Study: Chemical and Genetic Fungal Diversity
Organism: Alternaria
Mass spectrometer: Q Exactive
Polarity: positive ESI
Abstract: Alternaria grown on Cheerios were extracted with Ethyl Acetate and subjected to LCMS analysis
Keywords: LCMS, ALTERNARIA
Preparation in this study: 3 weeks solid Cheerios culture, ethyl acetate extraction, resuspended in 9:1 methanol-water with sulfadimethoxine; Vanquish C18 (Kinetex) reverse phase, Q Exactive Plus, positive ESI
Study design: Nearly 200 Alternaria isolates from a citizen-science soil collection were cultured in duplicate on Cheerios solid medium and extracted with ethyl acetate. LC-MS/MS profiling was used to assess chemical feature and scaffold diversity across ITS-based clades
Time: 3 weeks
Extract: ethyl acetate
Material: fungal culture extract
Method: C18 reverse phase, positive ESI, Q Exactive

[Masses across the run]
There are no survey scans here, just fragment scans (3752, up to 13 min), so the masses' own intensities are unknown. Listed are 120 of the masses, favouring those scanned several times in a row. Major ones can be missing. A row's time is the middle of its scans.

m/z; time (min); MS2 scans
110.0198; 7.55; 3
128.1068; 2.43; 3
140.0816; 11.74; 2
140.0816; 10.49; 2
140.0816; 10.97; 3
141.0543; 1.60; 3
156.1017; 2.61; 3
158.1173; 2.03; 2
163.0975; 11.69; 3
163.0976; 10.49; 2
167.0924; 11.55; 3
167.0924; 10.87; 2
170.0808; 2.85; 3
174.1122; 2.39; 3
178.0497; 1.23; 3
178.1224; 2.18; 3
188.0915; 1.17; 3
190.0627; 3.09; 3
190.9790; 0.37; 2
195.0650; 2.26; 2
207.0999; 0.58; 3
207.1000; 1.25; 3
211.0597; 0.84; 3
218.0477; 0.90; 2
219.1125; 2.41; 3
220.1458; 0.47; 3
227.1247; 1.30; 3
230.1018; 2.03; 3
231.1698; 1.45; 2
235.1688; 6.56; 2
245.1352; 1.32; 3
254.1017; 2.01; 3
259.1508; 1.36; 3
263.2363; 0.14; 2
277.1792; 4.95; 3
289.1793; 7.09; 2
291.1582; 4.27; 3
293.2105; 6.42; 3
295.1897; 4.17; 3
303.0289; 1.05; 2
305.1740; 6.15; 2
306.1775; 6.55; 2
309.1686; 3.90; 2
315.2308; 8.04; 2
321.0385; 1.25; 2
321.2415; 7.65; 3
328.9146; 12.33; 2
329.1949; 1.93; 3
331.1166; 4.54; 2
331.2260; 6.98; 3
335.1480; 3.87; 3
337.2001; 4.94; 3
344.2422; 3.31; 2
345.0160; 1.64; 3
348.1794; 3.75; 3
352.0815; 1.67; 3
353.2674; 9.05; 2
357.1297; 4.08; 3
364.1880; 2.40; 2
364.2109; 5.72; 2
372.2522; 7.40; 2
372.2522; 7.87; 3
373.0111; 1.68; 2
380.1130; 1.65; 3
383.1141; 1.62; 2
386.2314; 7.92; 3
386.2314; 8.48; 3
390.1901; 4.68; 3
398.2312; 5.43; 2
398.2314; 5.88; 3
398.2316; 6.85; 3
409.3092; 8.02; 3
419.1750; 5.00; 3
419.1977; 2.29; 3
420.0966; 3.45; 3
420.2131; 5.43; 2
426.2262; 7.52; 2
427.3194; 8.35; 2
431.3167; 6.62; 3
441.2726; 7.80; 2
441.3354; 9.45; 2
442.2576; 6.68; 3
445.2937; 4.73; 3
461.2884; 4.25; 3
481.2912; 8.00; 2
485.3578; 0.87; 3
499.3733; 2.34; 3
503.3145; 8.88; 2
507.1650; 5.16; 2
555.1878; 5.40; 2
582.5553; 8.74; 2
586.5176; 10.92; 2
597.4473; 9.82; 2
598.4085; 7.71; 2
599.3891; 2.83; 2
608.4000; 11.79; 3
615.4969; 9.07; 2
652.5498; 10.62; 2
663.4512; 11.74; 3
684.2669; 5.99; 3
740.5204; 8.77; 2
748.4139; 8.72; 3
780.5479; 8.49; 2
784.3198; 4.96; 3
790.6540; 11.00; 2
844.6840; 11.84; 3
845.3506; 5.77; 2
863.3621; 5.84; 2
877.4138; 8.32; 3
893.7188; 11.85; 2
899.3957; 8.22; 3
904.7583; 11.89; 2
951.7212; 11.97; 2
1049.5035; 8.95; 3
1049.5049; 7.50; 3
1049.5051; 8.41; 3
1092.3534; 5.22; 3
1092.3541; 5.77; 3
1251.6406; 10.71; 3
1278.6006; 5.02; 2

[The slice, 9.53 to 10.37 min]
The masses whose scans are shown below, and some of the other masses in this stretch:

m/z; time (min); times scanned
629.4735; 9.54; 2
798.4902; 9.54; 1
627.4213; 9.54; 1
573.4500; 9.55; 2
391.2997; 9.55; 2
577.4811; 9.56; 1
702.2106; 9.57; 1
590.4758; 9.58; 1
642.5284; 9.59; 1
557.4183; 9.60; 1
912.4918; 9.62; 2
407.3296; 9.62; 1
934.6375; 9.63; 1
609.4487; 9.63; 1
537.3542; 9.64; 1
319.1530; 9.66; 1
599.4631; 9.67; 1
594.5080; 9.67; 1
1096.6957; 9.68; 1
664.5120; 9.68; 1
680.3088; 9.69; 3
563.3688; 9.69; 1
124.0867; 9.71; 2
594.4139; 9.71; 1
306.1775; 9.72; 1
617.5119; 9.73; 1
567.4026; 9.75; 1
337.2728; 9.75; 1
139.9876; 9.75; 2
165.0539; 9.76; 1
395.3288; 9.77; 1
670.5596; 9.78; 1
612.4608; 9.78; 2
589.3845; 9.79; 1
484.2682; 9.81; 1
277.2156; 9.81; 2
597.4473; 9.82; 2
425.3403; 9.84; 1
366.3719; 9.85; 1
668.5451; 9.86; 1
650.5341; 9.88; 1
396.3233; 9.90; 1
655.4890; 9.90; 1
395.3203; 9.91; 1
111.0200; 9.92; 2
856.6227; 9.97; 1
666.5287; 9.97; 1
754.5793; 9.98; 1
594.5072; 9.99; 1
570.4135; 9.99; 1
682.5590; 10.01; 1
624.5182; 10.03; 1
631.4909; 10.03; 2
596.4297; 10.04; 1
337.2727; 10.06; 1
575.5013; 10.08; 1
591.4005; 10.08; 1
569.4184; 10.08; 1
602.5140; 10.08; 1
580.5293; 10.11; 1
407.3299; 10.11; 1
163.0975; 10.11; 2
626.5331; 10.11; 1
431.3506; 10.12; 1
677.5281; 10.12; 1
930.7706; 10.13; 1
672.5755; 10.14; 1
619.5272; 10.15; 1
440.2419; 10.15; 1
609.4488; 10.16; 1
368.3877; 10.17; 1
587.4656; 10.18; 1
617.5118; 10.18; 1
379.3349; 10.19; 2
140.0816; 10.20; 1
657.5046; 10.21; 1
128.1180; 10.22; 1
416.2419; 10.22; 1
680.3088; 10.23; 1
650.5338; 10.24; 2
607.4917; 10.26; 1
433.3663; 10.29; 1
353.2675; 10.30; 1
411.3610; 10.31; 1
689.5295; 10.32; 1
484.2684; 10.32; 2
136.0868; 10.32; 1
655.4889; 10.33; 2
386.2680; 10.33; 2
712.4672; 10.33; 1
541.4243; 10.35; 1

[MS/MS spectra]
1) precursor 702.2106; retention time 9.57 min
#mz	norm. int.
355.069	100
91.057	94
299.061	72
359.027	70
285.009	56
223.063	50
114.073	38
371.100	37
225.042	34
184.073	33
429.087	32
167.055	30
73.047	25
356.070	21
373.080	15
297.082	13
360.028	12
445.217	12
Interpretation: Reads as siloxane background ion. Confidence 0.95.

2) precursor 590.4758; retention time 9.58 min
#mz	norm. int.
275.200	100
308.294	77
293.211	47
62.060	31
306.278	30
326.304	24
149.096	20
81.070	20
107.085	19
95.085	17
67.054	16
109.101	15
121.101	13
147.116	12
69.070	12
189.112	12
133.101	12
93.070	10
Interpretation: Best ion formula, uncertain: C36H64NO5+. A better scan would help confirm this. Confidence 0.90.
Annotated peaks:
- 326.304: C20H40NO2+
- 308.294: C20H38NO+
- 306.278: C20H36NO+
- 293.211: C18H29O3+
- 275.200: C18H27O2+
- 189.112: C9H17O4+
- 149.096: C10H13O+
- 147.116: C11H15+
- 133.101: C10H13+
- 121.101: C9H13+
- 109.101: C8H13+
- 107.085: C8H11+
- 95.085: C7H11+
- 93.070: C7H9+
- 81.070: C6H9+
- 69.070: C5H9+
- 67.054: C5H7+

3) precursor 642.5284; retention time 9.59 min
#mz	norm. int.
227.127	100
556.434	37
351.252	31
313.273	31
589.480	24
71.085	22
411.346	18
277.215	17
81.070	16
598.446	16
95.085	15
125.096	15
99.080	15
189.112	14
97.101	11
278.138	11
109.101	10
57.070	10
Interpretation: Ion C37H72NO7+, likely [M+NH4]+ of C37H68O7; structure open. Confidence 0.81.
Annotated peaks:
- 589.480: C37H65O5+
- 411.346: C25H47O4+
- 351.252: C21H35O4+
- 313.273: C19H37O3+
- 278.138: C15H20NO4+
- 277.215: C18H29O2+
- 227.127: C12H19O4+
- 189.112: C9H17O4+
- 125.096: C8H13O+
- 109.101: C8H13+
- 99.080: C6H11O+
- 97.101: C7H13+
- 95.085: C7H11+
- 81.070: C6H9+
- 71.085: C5H11+
- 57.070: C4H9+

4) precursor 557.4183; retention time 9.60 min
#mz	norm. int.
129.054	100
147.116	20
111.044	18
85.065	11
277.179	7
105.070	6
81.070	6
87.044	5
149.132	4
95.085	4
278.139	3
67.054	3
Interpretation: Best ion formula, uncertain: C35H57O5+. Confidence 0.82.
Annotated peaks:
- 277.179: C17H25O3+
- 149.132: C11H17+
- 147.116: C11H15+
- 129.054: C6H9O3+
- 111.044: C6H7O2+
- 105.070: C8H9+
- 87.044: C4H7O2+
- 85.065: C5H9O+
- 81.070: C6H9+

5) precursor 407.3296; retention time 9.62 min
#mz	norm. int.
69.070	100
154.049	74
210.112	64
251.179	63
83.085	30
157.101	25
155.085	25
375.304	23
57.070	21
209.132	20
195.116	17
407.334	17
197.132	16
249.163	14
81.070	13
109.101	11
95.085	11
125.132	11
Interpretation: Best ion formula, uncertain: C29H43O+. Confidence 0.59.
Annotated peaks:
- 407.334: C29H43O+ precursor
- 375.304: C28H39+
- 251.179: C19H23+
- 249.163: C19H21+
- 209.132: C16H17+
- 197.132: C15H17+
- 195.116: C15H15+
- 157.101: C12H13+
- 155.085: C12H11+
- 125.132: C9H17+
- 109.101: C8H13+
- 95.085: C7H11+
- 83.085: C6H11+
- 81.070: C6H9+
- 69.070: C5H9+
- 57.070: C4H9+
Ranked candidates for C29H46O3 [M+H-2H2O]+:
- COC1C=C2C(=CCC3(C)C2CCC3C(C)C=CC(C)C(C)C)C2(C)CCC(O)CC12O, p=0.17
- none of these, p=0.83

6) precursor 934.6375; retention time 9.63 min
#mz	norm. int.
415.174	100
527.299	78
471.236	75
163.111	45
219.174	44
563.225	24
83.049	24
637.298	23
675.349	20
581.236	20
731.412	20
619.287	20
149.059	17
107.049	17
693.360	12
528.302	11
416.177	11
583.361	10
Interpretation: Likely CC(C)(C)c1cc(CCC(=O)OCC(CO)(COC(=O)CCc2cc(C(C)(C)C)c(O)c(C(C)(C)C)c2)COC(=O)CCc2cc(C(C)(C)C)c(O)c(C(C)(C)C)c2)cc(C(C)(C)C)c1O (C56H84O10, [M+NH4]+). Confidence 0.75.
Annotated peaks:
- 693.360: C40H53O10+
- 637.298: C36H45O10+
- 583.361: C35H51O7+
- 581.236: C32H37O10+
- 527.299: C31H43O7+
- 471.236: C27H35O7+
- 415.174: C23H27O7+
- 219.174: C15H23O+ (*Cc1cc(C(C)(C)C)c(O)c(C(C)(C)C)c1)
- 163.111: C11H15O+
- 149.059: C9H9O2+
- 107.049: C7H7O+ hydroxybenzyl
- 83.049: C5H7O+
Ranked candidates for C56H84O10 [M+NH4]+:
- CC(C)(C)c1cc(CCC(=O)OCC(CO)(COC(=O)CCc2cc(C(C)(C)C)c(O)c(C(C)(C)C)c2)COC(=O)CCc2cc(C(C)(C)C)c(O)c(C(C)(C)C)c2)cc(C(C)(C)C)c1O, p=0.75
- none of these, p=0.25

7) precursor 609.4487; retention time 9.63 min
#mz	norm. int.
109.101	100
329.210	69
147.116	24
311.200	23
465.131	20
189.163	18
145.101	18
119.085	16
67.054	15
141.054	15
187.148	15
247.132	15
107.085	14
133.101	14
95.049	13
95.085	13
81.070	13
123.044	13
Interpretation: Best ion formula, uncertain: C39H61O5+. A better scan would help confirm this. Confidence 0.83.
Annotated peaks:
- 329.210: C21H29O3+
- 311.200: C21H27O2+
- 247.132: C15H19O3+
- 189.163: C14H21+
- 187.148: C14H19+
- 147.116: C11H15+
- 145.101: C11H13+
- 141.054: C7H9O3+
- 133.101: C10H13+
- 123.044: C7H7O2+
- 119.085: C9H11+
- 109.101: C8H13+
- 107.085: C8H11+
- 95.085: C7H11+
- 95.049: C6H7O+
- 81.070: C6H9+
- 67.054: C5H7+

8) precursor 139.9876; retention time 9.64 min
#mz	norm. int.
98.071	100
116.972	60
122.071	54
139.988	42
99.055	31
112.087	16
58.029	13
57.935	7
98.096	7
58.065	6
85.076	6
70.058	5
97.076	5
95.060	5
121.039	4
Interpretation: No confident formula. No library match.

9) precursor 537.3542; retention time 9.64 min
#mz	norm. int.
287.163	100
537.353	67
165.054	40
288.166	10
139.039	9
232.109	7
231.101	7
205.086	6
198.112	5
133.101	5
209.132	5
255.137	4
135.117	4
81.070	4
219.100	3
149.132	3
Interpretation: By mass alone: 139.039 C7H7O3+, 133.101 C10H13+. No confident formula. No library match.

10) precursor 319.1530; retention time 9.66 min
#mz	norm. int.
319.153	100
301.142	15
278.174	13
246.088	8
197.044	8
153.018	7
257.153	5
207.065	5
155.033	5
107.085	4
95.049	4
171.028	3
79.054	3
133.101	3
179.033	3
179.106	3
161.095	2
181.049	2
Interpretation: Ion C18H23O5+, likely [M+H]+ of C18H22O5; structure open. Confidence 0.83.
Annotated peaks:
- 319.153: C18H23O5+ precursor
- 301.142: C18H21O4+
- 257.153: C17H21O2+
- 246.088: C14H14O4+•
- 207.065: C11H11O4+
- 197.044: C9H9O5+
- 181.049: C9H9O4+
- 179.106: C11H15O2+
- 179.033: C9H7O4+
- 171.028: C7H7O5+
- 161.095: C11H13O+
- 155.033: C7H7O4+
- 153.018: C7H5O4+
- 133.101: C10H13+
- 107.085: C8H11+
- 95.049: C6H7O+
- 79.054: C6H7+

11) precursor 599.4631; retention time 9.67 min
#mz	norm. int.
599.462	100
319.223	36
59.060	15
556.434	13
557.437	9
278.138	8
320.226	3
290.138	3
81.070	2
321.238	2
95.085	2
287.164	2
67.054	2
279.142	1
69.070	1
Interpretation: Best ion formula, uncertain: C36H64NaO5+. A better scan would help confirm this.

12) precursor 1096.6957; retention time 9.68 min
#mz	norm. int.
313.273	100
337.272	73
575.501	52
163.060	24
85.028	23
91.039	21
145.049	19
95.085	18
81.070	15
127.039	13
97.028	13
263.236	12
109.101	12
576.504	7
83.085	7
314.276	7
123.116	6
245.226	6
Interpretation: By mass alone: 163.060 C6H11O5+, 145.049 C6H9O4+, 127.039 C6H7O3+, 123.116 C9H15+, 109.101 C8H13+, 97.028 C5H5O2+, 95.085 C7H11+, 91.039 C3H7O3+, 85.028 C4H5O2+, 83.085 C6H11+, 81.070 C6H9+. No confident formula. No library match.

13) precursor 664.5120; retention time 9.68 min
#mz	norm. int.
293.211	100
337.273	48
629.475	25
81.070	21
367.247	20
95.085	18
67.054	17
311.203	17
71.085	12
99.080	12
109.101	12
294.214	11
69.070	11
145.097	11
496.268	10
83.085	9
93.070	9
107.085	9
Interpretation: Ion C39H70NO7+, likely [M+NH4]+ of C39H66O7; structure open. A better scan would help confirm this. Confidence 0.75.
Annotated peaks:
- 629.475: C39H65O6+
- 367.247: C21H35O5+
- 337.273: C21H37O3+
- 293.211: C18H29O3+
- 109.101: C8H13+
- 107.085: C8H11+
- 99.080: C6H11O+
- 95.085: C7H11+
- 93.070: C7H9+
- 83.085: C6H11+
- 81.070: C6H9+
- 71.085: C5H11+
- 69.070: C5H9+
- 67.054: C5H7+

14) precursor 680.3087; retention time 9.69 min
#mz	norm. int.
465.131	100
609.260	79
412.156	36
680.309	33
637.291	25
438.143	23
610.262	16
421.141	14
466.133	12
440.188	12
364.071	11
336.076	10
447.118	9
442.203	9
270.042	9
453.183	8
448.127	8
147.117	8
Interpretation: By mass alone: 147.117 C11H15+. No confident formula. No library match.

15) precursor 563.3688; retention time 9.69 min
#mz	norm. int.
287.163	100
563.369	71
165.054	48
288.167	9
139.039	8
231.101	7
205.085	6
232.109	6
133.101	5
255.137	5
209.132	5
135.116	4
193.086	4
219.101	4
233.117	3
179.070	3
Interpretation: By mass alone: 139.039 C7H7O3+, 133.101 C10H13+. Formula candidates: C31H51N2O7+, score 0.18. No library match.

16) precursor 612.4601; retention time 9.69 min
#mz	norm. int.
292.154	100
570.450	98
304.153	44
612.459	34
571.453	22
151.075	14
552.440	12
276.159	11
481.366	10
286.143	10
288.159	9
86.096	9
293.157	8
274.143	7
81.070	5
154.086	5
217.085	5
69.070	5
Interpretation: Precursor loses C2H2O to 570.450, C2H4O2 to 552.440. Formula candidates: C38H62NO5+, score 0.69. Under C38H62NO5+: assigned product ions: 570.450 C36H60NO4+, 552.440 C36H58NO3+, 481.366 C32H49O3+, 304.153 C17H22NO4+, 292.154 C16H22NO4+, 288.159 C17H22NO3+, 286.143 C17H20NO3+, 276.159 C16H22NO3+, 274.143 C16H20NO3+, 217.085 C13H13O3+, 154.086 C8H12NO2+, 151.075 C9H11O2+, 81.070 C6H9+, 69.070 C5H9+. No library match.

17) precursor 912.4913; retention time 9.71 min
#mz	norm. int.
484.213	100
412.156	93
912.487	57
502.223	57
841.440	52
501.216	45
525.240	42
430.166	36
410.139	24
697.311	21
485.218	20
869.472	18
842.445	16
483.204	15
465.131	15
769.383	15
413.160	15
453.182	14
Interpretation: No confident formula. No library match.

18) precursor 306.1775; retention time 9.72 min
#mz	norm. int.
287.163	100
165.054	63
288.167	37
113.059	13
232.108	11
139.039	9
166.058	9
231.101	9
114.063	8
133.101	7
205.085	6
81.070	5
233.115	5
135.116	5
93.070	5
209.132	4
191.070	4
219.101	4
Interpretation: Best ion formula, uncertain: C18H25O4+. The selected precursor is its M+1 isotope peak. Confidence 0.58.

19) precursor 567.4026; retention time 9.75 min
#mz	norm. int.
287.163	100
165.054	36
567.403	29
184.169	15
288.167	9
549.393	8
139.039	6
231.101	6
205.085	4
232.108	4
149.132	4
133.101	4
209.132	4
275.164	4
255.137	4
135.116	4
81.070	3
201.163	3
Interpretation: Best ion formula, uncertain: C36H55O5+. Confidence 0.79.
Annotated peaks:
- 567.403: C36H55O5+ precursor
- 549.393: C36H53O4+
- 287.163: C18H23O3+
- 231.101: C14H15O3+
- 205.085: C12H13O3+
- 165.054: C9H9O3+
- 149.132: C11H17+
- 139.039: C7H7O3+

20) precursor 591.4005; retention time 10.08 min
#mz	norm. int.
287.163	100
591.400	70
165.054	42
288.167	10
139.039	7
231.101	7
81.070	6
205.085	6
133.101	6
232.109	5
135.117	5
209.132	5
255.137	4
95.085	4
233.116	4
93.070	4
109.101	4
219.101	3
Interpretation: Ion C36H56NaO5+, likely [M+Na]+ of C36H56O5; structure open. This ion alone may not settle the call. Confidence 0.72.
Annotated peaks:
- 591.400: C36H56NaO5+ precursor
- 287.163: C18H23O3+
- 255.137: C17H19O2+
- 231.101: C14H15O3+
- 209.132: C16H17+
- 205.085: C12H13O3+
- 165.054: C9H9O3+
- 139.039: C7H7O3+
- 135.117: C10H15+
- 133.101: C10H13+
- 81.070: C6H9+

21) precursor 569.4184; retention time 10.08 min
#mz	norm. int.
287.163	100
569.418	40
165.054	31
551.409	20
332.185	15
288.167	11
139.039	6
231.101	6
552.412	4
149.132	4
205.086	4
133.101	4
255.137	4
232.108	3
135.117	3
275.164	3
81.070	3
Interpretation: Appears at about the same time as scan 20, and the two masses fit one molecule, C36H56O5, as [M+Na]+ there and [M+H]+ here. So this ion is probably C36H57O5+.
Annotated peaks:
- 569.418: C36H57O5+ precursor
- 551.409: C36H55O4+
- 287.163: C18H23O3+
- 231.101: C14H15O3+
- 165.054: C9H9O3+
- 149.132: C11H17+
- 139.039: C7H7O3+

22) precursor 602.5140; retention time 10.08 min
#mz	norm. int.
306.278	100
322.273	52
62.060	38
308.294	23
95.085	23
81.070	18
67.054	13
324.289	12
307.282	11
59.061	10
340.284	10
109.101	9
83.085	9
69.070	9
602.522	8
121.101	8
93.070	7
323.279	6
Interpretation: Best ion formula, uncertain: C38H68NO4+. A better scan would help confirm this. Confidence 0.81.
Annotated peaks:
- 340.284: C20H38NO3+
- 324.289: C20H38NO2+
- 322.273: C20H36NO2+
- 308.294: C20H38NO+
- 306.278: C20H36NO+
- 121.101: C9H13+
- 109.101: C8H13+
- 95.085: C7H11+
- 93.070: C7H9+
- 83.085: C6H11+
- 81.070: C6H9+
- 69.070: C5H9+
- 67.054: C5H7+
- 62.060: C2H8NO+

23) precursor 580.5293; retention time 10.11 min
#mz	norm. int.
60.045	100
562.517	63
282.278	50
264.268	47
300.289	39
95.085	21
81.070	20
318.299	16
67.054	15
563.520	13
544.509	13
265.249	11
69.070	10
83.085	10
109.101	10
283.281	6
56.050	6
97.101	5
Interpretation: A weak lead: Cer 36:2;O3, C36H69NO4, [M+H]+. Confidence 0.51.
Annotated peaks:
- 562.517: C36H68NO3+
- 544.509: C36H66NO2+
- 318.299: C18H40NO3+
- 300.289: C18H38NO2+
- 282.278: C18H36NO+
- 264.268: C18H34N+
- 109.101: C8H13+
- 97.101: C7H13+
- 95.085: C7H11+
- 83.085: C6H11+
- 81.070: C6H9+
- 69.070: C5H9+
- 67.054: C5H7+
- 60.045: C2H6NO+
- 56.050: C3H6N+

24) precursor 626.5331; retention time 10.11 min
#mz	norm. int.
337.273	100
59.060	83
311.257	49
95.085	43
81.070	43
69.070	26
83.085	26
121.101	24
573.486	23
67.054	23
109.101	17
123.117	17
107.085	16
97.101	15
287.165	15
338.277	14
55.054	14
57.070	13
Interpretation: Best ion formula, uncertain: C37H72NO6+.
Annotated peaks:
- 573.486: C37H65O4+
- 337.273: C21H37O3+
- 311.257: C19H35O3+
- 123.117: C9H15+
- 121.101: C9H13+
- 109.101: C8H13+
- 107.085: C8H11+
- 97.101: C7H13+
- 95.085: C7H11+
- 83.085: C6H11+
- 81.070: C6H9+
- 69.070: C5H9+
- 67.054: C5H7+
- 57.070: C4H9+
- 55.054: C4H7+

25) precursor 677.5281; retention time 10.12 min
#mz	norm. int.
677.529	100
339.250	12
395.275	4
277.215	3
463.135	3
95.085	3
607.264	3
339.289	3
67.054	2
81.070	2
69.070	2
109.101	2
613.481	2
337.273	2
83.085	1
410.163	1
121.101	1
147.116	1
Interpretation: Best ion formula, uncertain: C39H74NaO7+. A better scan would help confirm this. Confidence 0.73.
Annotated peaks:
- 677.529: C39H74NaO7+ precursor
- 395.275: C21H40NaO5+
- 339.289: C21H39O3+
- 339.250: C18H36NaO4+
- 337.273: C21H37O3+
- 277.215: C18H29O2+
- 147.116: C11H15+
- 121.101: C9H13+
- 109.101: C8H13+
- 95.085: C7H11+
- 83.085: C6H11+
- 81.070: C6H9+
- 69.070: C5H9+
- 67.054: C5H7+

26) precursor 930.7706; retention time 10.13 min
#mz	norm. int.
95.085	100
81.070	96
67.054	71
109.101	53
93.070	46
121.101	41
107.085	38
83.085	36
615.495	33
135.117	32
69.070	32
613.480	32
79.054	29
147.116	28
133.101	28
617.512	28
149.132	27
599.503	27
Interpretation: Ion C57H104NO8+, likely [M+NH4]+ of C57H100O8; structure open. Confidence 0.87.
Annotated peaks:
- 617.512: C39H69O5+
- 613.480: C39H65O5+
- 599.503: C39H67O4+
- 149.132: C11H17+
- 147.116: C11H15+
- 135.117: C10H15+
- 133.101: C10H13+
- 121.101: C9H13+
- 109.101: C8H13+
- 107.085: C8H11+
- 95.085: C7H11+
- 93.070: C7H9+
- 83.085: C6H11+
- 81.070: C6H9+
- 79.054: C6H7+
- 69.070: C5H9+
- 67.054: C5H7+

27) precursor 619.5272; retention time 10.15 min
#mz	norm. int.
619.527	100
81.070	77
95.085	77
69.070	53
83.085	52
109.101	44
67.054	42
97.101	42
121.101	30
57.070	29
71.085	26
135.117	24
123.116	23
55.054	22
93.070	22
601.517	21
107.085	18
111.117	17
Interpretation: Best ion formula, uncertain: C39H71O5+. Confidence 0.82.
Annotated peaks:
- 619.527: C39H71O5+ precursor
- 601.517: C39H69O4+
- 135.117: C10H15+
- 123.116: C9H15+
- 121.101: C9H13+
- 111.117: C8H15+
- 109.101: C8H13+
- 107.085: C8H11+
- 97.101: C7H13+
- 95.085: C7H11+
- 93.070: C7H9+
- 83.085: C6H11+
- 81.070: C6H9+
- 71.085: C5H11+
- 69.070: C5H9+
- 67.054: C5H7+
- 57.070: C4H9+
- 55.054: C4H7+

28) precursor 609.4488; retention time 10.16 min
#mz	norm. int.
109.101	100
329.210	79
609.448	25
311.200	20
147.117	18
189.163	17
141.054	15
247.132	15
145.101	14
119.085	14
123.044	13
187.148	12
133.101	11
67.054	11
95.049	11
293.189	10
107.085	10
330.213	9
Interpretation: Best ion formula, uncertain: C37H62NaO5+. This ion alone may not settle the call. Confidence 0.85.
Annotated peaks:
- 609.448: C37H62NaO5+ precursor
- 329.210: C21H29O3+
- 311.200: C21H27O2+
- 293.189: C21H25O+
- 247.132: C15H19O3+
- 189.163: C14H21+
- 187.148: C14H19+
- 147.117: C11H15+
- 145.101: C11H13+
- 141.054: C7H9O3+
- 133.101: C10H13+
- 123.044: C7H7O2+
- 119.085: C9H11+
- 109.101: C8H13+
- 107.085: C8H11+
- 95.049: C6H7O+
- 67.054: C5H7+

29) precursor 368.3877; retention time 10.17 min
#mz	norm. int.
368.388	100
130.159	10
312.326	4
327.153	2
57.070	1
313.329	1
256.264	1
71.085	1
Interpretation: [M+H]+ of C24H49NO; a weak lead is N,N-dibutylhexadecanamide, CCCCCCCCCCCCCCCC(=O)N(CCCC)CCCC or something close to it. Confidence 0.50. Class: Fatty Acyls.
Annotated peaks:
- 368.388: C24H50NO+ precursor
- 312.326: C20H42NO+
- 256.264: C16H34NO+
- 130.159: C8H20N+
- 71.085: C5H11+
- 57.070: C4H9+

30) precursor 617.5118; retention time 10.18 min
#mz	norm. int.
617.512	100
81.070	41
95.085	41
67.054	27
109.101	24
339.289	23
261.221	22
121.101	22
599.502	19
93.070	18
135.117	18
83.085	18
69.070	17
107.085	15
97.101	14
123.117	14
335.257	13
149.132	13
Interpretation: Best ion formula, uncertain: C39H69O5+.
Annotated peaks:
- 617.512: C39H69O5+ precursor
- 599.502: C39H67O4+
- 339.289: C21H39O3+
- 335.257: C21H35O3+
- 261.221: C18H29O+
- 149.132: C11H17+
- 135.117: C10H15+
- 123.117: C9H15+
- 121.101: C9H13+
- 109.101: C8H13+
- 107.085: C8H11+
- 97.101: C7H13+
- 95.085: C7H11+
- 93.070: C7H9+
- 83.085: C6H11+
- 81.070: C6H9+
- 69.070: C5H9+
- 67.054: C5H7+

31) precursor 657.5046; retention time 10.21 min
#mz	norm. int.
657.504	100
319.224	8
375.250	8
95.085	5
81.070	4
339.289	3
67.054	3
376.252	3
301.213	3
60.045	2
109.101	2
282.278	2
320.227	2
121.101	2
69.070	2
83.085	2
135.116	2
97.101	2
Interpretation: Best ion formula, uncertain: C39H70NaO6+.
Annotated peaks:
- 657.504: C39H70NaO6+ precursor
- 375.250: C21H36NaO4+
- 339.289: C21H39O3+
- 319.224: C18H32NaO3+
- 301.213: C18H30NaO2+
- 135.116: C10H15+
- 121.101: C9H13+
- 109.101: C8H13+
- 97.101: C7H13+
- 95.085: C7H11+
- 83.085: C6H11+
- 81.070: C6H9+
- 69.070: C5H9+
- 67.054: C5H7+

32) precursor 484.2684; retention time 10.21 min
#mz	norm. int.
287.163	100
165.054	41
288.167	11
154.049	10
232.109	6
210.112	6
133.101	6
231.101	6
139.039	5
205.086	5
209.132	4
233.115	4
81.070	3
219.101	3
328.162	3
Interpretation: By mass alone: 154.049 C7H8NO3+, 139.039 C7H7O3+, 133.101 C10H13+. No confident formula. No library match.

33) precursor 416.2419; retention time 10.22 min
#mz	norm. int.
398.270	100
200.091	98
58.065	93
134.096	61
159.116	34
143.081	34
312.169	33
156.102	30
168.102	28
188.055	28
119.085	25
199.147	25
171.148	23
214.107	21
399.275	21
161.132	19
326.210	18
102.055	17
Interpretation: Ion C24H34NO5+, likely [M+H]+ of C24H33NO5; structure open. A better scan would help confirm this. Confidence 0.89.
Annotated peaks:
- 326.210: C21H28NO2+
- 214.107: C10H16NO4+
- 200.091: C9H14NO4+
- 188.055: C7H10NO5+
- 168.102: C9H14NO2+
- 161.132: C12H17+
- 159.116: C12H15+
- 156.102: C8H14NO2+
- 134.096: C9H12N+
- 119.085: C9H11+
- 102.055: C4H8NO2+
- 58.065: C3H8N+

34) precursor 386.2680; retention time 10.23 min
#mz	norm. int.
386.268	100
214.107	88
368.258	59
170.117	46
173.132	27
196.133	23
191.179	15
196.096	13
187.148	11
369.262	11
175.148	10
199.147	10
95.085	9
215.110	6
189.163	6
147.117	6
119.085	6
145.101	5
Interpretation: Ion C24H36NO3+, likely [M+H]+ of C24H35NO3; structure open. Confidence 0.91.
Annotated peaks:
- 386.268: C24H36NO3+ precursor
- 368.258: C24H34NO2+
- 199.147: C15H19+
- 196.133: C11H18NO2+
- 196.096: C10H14NO3+
- 191.179: C14H23+
- 189.163: C14H21+
- 187.148: C14H19+
- 175.148: C13H19+
- 173.132: C13H17+
- 170.117: C9H16NO2+
- 147.117: C11H15+
- 145.101: C11H13+
- 119.085: C9H11+
- 95.085: C7H11+

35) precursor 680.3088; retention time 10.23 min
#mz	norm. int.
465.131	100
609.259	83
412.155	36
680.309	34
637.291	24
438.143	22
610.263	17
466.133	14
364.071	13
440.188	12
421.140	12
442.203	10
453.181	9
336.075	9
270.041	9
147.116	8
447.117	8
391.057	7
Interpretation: By mass alone: 147.116 C11H15+. No confident formula. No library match.

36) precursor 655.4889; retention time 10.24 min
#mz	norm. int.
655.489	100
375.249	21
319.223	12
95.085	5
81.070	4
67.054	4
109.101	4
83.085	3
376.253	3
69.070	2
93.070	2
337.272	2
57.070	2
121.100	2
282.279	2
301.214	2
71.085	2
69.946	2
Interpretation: Best ion formula, uncertain: C39H68NaO6+.
Annotated peaks:
- 655.489: C39H68NaO6+ precursor
- 375.249: C21H36NaO4+
- 337.272: C21H37O3+
- 319.223: C18H32NaO3+
- 121.100: C9H13+
- 109.101: C8H13+
- 95.085: C7H11+
- 93.070: C7H9+
- 83.085: C6H11+
- 81.070: C6H9+
- 71.085: C5H11+
- 69.070: C5H9+
- 67.054: C5H7+
- 57.070: C4H9+

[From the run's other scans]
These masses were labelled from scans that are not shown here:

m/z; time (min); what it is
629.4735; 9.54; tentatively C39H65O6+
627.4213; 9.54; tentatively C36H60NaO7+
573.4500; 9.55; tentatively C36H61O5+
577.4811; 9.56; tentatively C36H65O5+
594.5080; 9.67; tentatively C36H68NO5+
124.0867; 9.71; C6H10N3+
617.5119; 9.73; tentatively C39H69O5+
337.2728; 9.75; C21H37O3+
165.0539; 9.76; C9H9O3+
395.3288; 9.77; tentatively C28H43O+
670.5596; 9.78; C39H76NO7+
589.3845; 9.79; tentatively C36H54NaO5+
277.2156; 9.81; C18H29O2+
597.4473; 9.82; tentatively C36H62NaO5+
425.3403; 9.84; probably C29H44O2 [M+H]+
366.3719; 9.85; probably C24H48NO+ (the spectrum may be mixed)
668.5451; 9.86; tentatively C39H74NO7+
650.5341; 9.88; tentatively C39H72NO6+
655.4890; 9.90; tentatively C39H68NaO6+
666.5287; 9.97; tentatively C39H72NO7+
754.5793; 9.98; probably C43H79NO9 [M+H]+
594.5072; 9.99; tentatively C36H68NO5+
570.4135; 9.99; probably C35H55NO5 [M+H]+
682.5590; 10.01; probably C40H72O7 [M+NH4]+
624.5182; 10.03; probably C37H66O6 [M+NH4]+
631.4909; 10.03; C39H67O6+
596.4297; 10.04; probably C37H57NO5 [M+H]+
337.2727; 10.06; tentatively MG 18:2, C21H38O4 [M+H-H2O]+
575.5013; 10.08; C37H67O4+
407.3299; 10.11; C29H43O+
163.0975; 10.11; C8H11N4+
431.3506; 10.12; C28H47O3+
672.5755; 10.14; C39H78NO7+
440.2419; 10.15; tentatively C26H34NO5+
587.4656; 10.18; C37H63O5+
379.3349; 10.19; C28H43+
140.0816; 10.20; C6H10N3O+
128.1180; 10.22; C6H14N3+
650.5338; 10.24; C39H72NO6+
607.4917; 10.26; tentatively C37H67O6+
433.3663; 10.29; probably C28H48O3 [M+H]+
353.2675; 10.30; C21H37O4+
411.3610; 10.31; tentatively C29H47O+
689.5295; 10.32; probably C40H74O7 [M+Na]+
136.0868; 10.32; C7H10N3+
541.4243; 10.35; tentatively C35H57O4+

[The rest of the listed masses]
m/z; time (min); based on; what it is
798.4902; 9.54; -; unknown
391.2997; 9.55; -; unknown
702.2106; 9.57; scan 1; probably a siloxane background ion
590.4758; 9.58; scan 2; tentatively C36H64NO5+
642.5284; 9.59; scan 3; probably C37H68O7 [M+NH4]+
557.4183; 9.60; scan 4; tentatively C35H57O5+
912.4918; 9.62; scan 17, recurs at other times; unknown (perhaps background, or a peak's tail)
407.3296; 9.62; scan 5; tentatively C29H43O+
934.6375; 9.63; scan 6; likely CC(C)(C)c1cc(CCC(=O)OCC(CO)(COC(=O)CCc2cc(C(C)(C)C)c(O)c(C(C)(C)C)c2)COC(=O)CCc2cc(C(C)(C)C)c(O)c(C(C)(C)C)c2)cc(C(C)(C)C)c1O, C56H84O10 [M+NH4]+, usually a lab contaminant
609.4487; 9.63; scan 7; tentatively C39H61O5+
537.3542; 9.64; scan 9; unknown
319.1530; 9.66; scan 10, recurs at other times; probably C18H22O5 [M+H]+ (perhaps background, or a peak's tail)
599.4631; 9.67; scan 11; tentatively C36H64NaO5+
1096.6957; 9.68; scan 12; unknown
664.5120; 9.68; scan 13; probably C39H66O7 [M+NH4]+
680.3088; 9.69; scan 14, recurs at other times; unknown (perhaps background, or a peak's tail)
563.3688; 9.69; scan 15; unknown
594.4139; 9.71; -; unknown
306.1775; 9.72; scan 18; perhaps an isotope peak of C18H25O4+
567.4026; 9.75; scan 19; tentatively C36H55O5+
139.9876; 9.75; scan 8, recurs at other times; unknown (perhaps background, or a peak's tail)
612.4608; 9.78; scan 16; unknown
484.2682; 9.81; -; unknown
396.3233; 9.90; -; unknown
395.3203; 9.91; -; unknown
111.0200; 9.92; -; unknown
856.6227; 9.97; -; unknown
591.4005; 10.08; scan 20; probably C36H56O5 [M+Na]+
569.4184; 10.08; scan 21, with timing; probably [M+H]+ of the molecule that gives 591.4005 (C36H56O5)
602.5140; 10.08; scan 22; tentatively C38H68NO4+
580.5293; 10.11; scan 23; tentatively Cer 36:2;O3, C36H69NO4 [M+H]+
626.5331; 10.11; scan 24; tentatively C37H72NO6+
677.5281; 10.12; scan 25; tentatively C39H74NaO7+
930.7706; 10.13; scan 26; probably C57H100O8 [M+NH4]+
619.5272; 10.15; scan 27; tentatively C39H71O5+
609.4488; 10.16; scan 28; tentatively C37H62NaO5+
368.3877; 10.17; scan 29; tentatively N,N-dibutylhexadecanamide or an isomer, C24H49NO [M+H]+, usually a lab contaminant
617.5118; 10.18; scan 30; tentatively C39H69O5+
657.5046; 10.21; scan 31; tentatively C39H70NaO6+
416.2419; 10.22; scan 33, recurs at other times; probably C24H33NO5 [M+H]+ (perhaps background, or a peak's tail)
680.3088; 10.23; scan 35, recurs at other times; unknown (perhaps background, or a peak's tail)
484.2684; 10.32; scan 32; unknown
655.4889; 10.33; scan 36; tentatively C39H68NaO6+
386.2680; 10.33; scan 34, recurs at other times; probably C24H35NO3 [M+H]+ (perhaps background, or a peak's tail)
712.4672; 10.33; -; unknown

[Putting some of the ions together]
- At 10.08 min, 2 masses probably come from one molecule, C36H56O5: 591.4005 [M+Na]+ and 569.4184 [M+H]+.